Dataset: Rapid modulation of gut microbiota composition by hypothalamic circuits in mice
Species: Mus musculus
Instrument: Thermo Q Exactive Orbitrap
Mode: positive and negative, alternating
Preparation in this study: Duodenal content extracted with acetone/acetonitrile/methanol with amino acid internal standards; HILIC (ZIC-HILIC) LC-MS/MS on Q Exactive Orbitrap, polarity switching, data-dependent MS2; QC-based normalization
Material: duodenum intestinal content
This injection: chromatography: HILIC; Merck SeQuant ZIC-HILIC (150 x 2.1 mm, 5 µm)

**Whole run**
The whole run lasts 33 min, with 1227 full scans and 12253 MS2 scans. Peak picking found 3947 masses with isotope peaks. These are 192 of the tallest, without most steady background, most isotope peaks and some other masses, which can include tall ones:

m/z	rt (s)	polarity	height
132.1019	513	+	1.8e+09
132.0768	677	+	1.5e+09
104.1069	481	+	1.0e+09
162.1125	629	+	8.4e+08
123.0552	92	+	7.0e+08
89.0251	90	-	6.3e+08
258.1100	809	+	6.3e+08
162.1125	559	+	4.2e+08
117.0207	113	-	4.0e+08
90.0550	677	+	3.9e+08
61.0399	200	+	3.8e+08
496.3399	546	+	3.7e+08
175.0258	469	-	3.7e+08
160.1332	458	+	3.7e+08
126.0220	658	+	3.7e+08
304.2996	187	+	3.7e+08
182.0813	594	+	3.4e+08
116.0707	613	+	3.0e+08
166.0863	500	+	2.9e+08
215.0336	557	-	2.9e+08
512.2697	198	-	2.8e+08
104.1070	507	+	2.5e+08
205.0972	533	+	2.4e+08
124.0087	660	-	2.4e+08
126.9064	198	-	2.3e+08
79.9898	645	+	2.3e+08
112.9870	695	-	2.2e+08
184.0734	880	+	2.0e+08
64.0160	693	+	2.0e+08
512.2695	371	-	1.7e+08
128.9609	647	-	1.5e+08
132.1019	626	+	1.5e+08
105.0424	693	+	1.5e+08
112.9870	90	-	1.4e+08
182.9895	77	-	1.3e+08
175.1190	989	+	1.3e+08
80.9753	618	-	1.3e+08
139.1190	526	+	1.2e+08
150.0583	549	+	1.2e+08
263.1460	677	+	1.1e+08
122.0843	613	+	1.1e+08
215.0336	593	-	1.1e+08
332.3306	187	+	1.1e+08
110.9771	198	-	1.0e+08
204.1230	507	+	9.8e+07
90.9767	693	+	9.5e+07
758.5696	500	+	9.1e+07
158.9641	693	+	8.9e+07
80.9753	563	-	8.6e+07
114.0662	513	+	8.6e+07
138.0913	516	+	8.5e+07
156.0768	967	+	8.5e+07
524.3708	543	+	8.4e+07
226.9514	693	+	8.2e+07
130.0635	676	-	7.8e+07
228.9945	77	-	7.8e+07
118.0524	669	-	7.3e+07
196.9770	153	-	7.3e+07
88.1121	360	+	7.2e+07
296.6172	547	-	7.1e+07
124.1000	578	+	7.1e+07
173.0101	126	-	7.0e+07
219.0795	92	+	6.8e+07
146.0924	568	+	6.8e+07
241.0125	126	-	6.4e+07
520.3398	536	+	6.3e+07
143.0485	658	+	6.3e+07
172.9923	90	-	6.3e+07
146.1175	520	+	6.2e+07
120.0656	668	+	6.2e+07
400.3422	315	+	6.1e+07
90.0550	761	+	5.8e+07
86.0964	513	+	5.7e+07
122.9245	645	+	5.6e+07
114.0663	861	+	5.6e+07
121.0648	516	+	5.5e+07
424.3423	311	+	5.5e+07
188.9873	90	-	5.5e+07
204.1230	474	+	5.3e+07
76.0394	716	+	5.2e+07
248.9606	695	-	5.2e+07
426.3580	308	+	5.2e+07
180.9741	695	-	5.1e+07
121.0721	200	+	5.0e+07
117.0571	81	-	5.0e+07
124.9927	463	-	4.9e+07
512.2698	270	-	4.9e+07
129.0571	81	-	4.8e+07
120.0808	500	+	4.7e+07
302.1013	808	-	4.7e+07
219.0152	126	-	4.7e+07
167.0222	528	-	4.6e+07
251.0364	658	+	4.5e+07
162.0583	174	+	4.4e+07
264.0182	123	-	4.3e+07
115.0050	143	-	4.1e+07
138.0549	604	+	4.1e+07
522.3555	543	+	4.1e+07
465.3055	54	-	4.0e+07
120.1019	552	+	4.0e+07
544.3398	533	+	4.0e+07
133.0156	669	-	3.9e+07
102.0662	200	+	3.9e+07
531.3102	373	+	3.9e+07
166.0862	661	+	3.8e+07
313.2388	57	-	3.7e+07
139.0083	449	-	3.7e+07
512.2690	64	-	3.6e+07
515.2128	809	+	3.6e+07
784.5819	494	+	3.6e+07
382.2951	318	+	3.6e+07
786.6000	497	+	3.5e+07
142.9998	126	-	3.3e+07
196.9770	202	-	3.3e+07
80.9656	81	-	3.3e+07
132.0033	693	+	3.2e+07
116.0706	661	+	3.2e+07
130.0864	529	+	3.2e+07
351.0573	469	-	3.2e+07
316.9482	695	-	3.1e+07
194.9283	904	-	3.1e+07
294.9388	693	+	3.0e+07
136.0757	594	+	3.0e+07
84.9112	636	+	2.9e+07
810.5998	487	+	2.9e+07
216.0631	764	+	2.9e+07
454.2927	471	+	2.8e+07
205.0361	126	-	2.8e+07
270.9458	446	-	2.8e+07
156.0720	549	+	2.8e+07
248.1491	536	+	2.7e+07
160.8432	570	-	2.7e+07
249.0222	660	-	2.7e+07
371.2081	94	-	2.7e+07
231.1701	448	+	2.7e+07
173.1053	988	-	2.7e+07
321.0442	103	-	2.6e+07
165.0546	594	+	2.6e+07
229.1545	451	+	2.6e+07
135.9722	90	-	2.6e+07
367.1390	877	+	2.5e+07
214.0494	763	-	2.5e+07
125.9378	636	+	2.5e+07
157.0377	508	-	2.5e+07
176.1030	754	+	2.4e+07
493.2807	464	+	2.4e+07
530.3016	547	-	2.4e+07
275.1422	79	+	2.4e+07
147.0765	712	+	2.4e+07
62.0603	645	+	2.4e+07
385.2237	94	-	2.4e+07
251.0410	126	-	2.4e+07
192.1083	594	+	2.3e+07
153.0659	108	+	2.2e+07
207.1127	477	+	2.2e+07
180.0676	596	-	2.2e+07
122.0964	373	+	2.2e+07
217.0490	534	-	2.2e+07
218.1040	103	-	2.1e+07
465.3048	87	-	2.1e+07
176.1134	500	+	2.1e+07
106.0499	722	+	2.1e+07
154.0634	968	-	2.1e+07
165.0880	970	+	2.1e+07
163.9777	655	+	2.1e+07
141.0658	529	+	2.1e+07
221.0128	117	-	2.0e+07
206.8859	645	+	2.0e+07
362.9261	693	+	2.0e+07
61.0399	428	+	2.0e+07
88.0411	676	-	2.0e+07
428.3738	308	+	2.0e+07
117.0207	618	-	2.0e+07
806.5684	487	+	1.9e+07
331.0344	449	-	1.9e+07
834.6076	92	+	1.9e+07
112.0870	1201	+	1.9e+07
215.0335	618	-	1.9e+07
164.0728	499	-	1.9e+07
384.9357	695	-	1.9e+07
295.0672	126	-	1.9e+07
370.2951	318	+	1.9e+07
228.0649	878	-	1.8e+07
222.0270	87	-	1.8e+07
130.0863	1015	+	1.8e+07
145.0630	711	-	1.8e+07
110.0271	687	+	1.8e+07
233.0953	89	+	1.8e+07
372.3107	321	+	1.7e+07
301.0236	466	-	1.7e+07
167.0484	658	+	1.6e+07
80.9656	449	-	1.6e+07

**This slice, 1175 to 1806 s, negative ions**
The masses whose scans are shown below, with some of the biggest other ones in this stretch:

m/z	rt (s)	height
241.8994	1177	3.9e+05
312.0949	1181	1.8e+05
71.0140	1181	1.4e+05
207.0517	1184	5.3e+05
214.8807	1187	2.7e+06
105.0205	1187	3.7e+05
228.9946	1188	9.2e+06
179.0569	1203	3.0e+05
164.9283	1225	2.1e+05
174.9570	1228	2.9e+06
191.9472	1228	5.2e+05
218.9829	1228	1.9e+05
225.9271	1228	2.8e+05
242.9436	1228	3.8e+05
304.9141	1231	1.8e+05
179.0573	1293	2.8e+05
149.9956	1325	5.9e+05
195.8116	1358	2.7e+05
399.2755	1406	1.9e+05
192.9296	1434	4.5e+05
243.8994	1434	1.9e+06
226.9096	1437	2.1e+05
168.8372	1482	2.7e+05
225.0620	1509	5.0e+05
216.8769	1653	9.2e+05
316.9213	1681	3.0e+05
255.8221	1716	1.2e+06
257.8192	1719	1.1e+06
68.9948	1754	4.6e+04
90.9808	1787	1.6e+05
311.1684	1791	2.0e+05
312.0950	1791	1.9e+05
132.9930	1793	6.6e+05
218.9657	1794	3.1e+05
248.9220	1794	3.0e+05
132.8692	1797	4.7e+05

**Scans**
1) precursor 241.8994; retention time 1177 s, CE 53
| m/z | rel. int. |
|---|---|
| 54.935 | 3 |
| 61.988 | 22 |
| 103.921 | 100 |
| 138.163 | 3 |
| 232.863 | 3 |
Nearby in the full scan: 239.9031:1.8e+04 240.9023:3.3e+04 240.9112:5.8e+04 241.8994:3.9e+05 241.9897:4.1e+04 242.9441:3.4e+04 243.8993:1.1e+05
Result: Likely inorganic or metal-containing ion. This scan alone may not settle the call. (p = 0.78)

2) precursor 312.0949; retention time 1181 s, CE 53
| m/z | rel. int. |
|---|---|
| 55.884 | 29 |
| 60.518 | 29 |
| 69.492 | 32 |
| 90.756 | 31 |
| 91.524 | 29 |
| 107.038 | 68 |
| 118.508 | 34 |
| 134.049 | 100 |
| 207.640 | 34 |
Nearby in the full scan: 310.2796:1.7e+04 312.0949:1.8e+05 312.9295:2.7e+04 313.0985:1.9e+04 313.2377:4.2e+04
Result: Likely Adenosine, Nc1ncnc2c1ncn2C1OC(CO)C(O)C1O or a close isomer (C10H13N5O4, [M+HCOO]-). Some main peaks are unassigned, so the spectrum may be mixed.

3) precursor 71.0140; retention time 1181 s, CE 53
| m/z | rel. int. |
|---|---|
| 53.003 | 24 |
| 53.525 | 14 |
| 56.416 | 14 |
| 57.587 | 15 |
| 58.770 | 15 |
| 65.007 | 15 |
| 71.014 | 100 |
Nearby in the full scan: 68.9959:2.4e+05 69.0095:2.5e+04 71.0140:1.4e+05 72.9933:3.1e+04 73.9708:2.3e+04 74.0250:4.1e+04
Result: Best ion formula, uncertain: C3H3O2-. This scan alone may not settle the call.

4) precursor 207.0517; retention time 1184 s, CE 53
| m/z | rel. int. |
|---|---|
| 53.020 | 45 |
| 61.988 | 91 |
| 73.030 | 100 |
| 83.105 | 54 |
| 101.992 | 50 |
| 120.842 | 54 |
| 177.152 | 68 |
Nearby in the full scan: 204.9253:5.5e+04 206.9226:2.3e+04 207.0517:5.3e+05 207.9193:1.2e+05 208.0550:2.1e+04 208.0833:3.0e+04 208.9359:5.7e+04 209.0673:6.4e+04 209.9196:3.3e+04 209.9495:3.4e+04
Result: Composition C7H11O7-; not identified further. This scan alone may not settle the call. Some main peaks are unassigned, so the spectrum may be mixed.

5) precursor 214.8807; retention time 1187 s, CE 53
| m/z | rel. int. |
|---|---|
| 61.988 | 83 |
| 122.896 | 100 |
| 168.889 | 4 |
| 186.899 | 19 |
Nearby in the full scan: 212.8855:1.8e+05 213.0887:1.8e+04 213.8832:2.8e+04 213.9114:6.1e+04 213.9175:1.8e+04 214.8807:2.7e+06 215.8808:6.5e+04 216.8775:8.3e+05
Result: Likely inorganic or metal-containing ion. (p = 0.80)

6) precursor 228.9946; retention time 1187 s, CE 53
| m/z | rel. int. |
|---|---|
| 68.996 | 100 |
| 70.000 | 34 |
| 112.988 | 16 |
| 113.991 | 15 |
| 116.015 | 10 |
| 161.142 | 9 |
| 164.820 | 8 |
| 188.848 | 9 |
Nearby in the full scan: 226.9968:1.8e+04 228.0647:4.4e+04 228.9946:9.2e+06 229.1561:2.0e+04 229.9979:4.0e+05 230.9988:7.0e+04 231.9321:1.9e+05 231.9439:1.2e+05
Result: Best ion formula, uncertain: C4H3F6O4-. This scan alone may not settle the call. (p = 0.82).
Peak formulas, by exact mass: m/z 68.996 CF3-

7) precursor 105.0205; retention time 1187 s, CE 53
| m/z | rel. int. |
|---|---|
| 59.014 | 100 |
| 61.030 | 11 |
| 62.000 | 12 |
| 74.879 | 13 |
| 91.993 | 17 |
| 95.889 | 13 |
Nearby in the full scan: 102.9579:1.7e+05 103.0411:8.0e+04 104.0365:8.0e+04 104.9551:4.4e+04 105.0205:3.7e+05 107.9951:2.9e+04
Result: Neutral losses: CO2 to 61.030. Fragments with one fitting formula: 61.030 C2H5O2-, 59.014 C2H3O2-. Formula: undetermined. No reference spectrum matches.

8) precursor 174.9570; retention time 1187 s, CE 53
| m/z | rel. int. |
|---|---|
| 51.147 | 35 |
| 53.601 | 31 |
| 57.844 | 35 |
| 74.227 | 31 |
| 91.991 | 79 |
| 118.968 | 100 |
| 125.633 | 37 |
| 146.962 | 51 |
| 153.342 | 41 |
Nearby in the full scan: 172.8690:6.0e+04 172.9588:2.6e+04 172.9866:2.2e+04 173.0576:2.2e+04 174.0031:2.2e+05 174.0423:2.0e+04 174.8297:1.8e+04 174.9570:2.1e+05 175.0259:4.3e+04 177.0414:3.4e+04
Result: Likely inorganic or metal-containing ion. This scan alone may not settle the call. (p = 0.78)

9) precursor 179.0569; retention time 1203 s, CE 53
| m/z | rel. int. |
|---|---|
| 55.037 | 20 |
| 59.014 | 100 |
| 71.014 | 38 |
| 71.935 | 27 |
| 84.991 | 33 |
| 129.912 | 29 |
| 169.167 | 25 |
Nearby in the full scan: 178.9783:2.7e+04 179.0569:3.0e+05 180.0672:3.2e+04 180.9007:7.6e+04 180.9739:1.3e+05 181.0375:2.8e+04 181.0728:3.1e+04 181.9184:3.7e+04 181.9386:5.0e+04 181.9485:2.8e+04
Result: Fragments with one fitting formula: 71.014 C3H3O2-, 59.014 C2H3O2-. Formula: undetermined. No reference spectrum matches.

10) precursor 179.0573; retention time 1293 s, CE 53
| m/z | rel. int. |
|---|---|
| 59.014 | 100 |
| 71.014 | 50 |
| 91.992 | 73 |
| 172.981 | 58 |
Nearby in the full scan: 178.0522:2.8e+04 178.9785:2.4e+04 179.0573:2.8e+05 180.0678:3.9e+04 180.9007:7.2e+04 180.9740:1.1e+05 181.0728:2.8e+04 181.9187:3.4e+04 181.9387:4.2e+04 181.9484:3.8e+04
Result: Best ion formula, uncertain: C7H7N4O2-. (p = 0.79).
Peak formulas, by exact mass: m/z 59.014 C2H3O2-; m/z 71.014 C3H3O2-

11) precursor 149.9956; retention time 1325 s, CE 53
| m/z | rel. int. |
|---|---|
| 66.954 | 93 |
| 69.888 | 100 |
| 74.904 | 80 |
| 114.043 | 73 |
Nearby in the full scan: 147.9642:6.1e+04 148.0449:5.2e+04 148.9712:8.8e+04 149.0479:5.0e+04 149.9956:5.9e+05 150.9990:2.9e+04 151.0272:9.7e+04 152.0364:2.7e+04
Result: Likely inorganic or metal-containing ion. (p = 0.65)

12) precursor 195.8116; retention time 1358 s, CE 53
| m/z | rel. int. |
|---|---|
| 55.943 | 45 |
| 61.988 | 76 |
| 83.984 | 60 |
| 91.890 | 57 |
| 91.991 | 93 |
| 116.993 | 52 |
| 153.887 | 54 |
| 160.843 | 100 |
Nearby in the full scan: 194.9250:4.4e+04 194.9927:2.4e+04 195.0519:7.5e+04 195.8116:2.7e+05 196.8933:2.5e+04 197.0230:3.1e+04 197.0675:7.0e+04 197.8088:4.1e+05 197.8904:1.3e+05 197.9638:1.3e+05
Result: Likely inorganic or metal-containing ion. (p = 0.65)

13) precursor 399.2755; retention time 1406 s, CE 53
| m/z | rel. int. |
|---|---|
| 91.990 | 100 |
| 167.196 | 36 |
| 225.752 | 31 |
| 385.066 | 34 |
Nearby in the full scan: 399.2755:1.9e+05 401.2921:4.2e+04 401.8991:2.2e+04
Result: Best ion formula, uncertain: C22H39O6-. Some main peaks are unassigned, so the spectrum may be mixed.

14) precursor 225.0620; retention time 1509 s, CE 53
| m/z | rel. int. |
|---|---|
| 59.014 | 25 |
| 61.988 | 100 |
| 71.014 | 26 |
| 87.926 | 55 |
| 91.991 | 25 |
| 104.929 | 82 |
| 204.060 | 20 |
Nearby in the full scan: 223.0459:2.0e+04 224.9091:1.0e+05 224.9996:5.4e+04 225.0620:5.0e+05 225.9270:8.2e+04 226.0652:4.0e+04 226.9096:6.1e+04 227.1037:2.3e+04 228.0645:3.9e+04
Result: Fragments with one fitting formula: 71.014 C3H3O2-, 59.014 C2H3O2-. Formula: undetermined. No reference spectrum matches.

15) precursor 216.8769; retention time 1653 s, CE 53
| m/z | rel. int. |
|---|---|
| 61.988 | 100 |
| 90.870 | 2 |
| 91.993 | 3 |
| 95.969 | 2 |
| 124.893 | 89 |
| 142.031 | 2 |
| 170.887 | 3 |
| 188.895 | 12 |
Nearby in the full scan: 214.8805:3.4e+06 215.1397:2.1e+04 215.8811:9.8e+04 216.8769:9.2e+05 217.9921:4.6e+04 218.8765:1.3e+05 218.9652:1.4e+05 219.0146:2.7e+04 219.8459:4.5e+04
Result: Likely inorganic or metal-containing ion. (p = 0.80)

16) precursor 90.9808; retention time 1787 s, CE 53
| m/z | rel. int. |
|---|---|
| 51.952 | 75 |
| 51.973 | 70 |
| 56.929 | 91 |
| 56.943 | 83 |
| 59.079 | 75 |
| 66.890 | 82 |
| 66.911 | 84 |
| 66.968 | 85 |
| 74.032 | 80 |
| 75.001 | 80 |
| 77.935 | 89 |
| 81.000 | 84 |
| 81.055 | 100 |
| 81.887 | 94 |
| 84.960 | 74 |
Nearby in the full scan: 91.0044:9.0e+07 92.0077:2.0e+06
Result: Likely inorganic or metal-containing ion. (p = 0.65) The spectrum may be mixed.

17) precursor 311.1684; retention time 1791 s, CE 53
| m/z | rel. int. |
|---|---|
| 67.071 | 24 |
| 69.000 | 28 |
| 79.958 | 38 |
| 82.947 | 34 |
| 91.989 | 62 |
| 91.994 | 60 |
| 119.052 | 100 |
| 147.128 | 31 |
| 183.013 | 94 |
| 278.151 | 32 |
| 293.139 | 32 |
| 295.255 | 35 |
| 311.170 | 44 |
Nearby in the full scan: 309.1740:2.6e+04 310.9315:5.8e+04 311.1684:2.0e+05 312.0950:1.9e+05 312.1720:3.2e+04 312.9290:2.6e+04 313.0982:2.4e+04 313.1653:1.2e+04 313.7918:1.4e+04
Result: Best ion formula, uncertain: C17H27O3S-.

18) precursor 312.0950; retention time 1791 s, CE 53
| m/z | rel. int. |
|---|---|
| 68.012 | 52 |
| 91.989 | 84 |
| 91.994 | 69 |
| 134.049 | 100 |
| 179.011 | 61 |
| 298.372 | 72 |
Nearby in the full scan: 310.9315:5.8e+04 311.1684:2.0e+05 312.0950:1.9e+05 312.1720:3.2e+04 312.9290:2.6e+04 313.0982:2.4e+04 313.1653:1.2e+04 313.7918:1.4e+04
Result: Best ion formula, uncertain: C11H14N5O6-. This scan alone may not settle the call.

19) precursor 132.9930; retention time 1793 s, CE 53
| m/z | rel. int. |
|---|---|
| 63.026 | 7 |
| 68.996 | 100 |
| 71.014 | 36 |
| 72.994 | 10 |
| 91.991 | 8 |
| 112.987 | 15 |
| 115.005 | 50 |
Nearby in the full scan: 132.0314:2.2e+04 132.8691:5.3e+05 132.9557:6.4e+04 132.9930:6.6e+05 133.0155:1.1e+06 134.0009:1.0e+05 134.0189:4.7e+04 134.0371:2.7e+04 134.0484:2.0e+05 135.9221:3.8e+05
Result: Fragments with one fitting formula: 71.014 C3H3O2-. Formula: undetermined. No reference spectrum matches. The spectrum may be mixed.

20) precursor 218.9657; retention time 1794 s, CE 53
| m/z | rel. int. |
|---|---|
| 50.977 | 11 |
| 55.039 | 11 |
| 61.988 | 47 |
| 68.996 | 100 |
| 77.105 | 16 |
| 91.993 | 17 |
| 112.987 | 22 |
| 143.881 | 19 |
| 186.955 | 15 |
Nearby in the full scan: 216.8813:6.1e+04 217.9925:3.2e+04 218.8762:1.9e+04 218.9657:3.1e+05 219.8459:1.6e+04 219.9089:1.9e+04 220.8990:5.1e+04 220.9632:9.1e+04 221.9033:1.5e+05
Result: Best ion formula, uncertain: C3H2ClF6O2-. This scan alone may not settle the call. Some main peaks are unassigned, so the spectrum may be mixed.

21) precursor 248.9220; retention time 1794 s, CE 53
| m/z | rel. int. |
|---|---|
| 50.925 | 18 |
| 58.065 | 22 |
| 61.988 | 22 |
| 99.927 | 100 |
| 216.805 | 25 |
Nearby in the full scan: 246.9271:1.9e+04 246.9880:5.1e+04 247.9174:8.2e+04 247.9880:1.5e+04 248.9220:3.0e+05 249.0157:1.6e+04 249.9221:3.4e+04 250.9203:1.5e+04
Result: Likely inorganic or metal-containing ion. (p = 0.65)

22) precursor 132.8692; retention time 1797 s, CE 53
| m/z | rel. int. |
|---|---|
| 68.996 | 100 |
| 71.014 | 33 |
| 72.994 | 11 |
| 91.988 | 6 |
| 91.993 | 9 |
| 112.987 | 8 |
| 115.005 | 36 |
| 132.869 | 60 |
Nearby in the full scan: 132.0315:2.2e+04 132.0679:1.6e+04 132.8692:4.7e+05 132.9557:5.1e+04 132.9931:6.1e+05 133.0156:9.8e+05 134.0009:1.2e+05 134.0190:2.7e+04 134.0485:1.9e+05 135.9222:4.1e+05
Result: Formula: undetermined. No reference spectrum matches. The spectrum may be mixed.

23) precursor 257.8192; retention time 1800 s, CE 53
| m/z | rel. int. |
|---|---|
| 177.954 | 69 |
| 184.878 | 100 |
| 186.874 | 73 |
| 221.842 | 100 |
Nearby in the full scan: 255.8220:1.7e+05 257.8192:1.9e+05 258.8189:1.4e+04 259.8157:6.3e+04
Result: Likely inorganic or metal-containing ion. (p = 0.65)

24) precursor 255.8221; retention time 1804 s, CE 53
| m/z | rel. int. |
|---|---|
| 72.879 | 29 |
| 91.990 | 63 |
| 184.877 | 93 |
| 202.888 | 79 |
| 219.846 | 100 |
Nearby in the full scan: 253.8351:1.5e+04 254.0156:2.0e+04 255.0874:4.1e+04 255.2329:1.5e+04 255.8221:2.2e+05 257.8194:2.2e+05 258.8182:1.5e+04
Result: Likely inorganic or metal-containing ion. (p = 0.65)

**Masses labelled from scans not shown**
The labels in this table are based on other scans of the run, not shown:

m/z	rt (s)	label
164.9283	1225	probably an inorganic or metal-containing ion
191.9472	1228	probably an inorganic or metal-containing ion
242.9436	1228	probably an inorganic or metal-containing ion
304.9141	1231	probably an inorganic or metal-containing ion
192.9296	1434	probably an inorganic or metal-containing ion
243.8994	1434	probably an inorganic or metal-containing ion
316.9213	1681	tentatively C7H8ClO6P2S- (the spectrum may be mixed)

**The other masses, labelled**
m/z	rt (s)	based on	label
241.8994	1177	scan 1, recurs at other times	probably an inorganic or metal-containing ion (perhaps background, or a peak's tail)
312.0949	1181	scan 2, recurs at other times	likely Adenosine or an isomer, C10H13N5O4 [M+HCOO]- (the spectrum may be mixed) (perhaps background, or a peak's tail)
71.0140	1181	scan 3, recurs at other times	tentatively C3H3O2- (perhaps background, or a peak's tail)
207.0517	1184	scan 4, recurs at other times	probably C7H11O7- (the spectrum may be mixed) (perhaps background, or a peak's tail)
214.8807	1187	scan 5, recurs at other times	probably an inorganic or metal-containing ion (perhaps background, or a peak's tail)
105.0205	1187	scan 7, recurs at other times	unknown (perhaps background, or a peak's tail)
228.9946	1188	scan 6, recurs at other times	tentatively C4H3F6O4- (perhaps background, or a peak's tail)
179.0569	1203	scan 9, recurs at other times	unknown (perhaps background, or a peak's tail)
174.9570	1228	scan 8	probably an inorganic or metal-containing ion
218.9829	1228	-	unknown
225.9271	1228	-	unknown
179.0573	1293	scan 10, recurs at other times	tentatively C7H7N4O2- (perhaps background, or a peak's tail)
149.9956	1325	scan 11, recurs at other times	probably an inorganic or metal-containing ion (perhaps background, or a peak's tail)
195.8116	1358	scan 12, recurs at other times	probably an inorganic or metal-containing ion (perhaps background, or a peak's tail)
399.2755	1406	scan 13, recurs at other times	tentatively C22H39O6- (the spectrum may be mixed) (perhaps background, or a peak's tail)
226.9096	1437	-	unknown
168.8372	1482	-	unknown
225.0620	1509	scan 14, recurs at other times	unknown (perhaps background, or a peak's tail)
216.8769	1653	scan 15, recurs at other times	probably an inorganic or metal-containing ion (perhaps background, or a peak's tail)
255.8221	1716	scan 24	probably an inorganic or metal-containing ion
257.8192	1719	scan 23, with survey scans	probably an isotope peak of 255.8221
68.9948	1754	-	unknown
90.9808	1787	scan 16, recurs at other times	probably an inorganic or metal-containing ion (perhaps background, or a peak's tail)
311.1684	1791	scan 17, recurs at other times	tentatively C17H27O3S- (perhaps background, or a peak's tail)
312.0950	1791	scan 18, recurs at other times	tentatively C11H14N5O6- (perhaps background, or a peak's tail)
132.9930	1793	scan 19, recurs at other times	unknown (perhaps background, or a peak's tail)
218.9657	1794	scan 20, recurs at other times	tentatively C3H2ClF6O2- (the spectrum may be mixed) (perhaps background, or a peak's tail)
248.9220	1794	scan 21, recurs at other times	probably an inorganic or metal-containing ion (perhaps background, or a peak's tail)
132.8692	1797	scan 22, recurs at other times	unknown (perhaps background, or a peak's tail)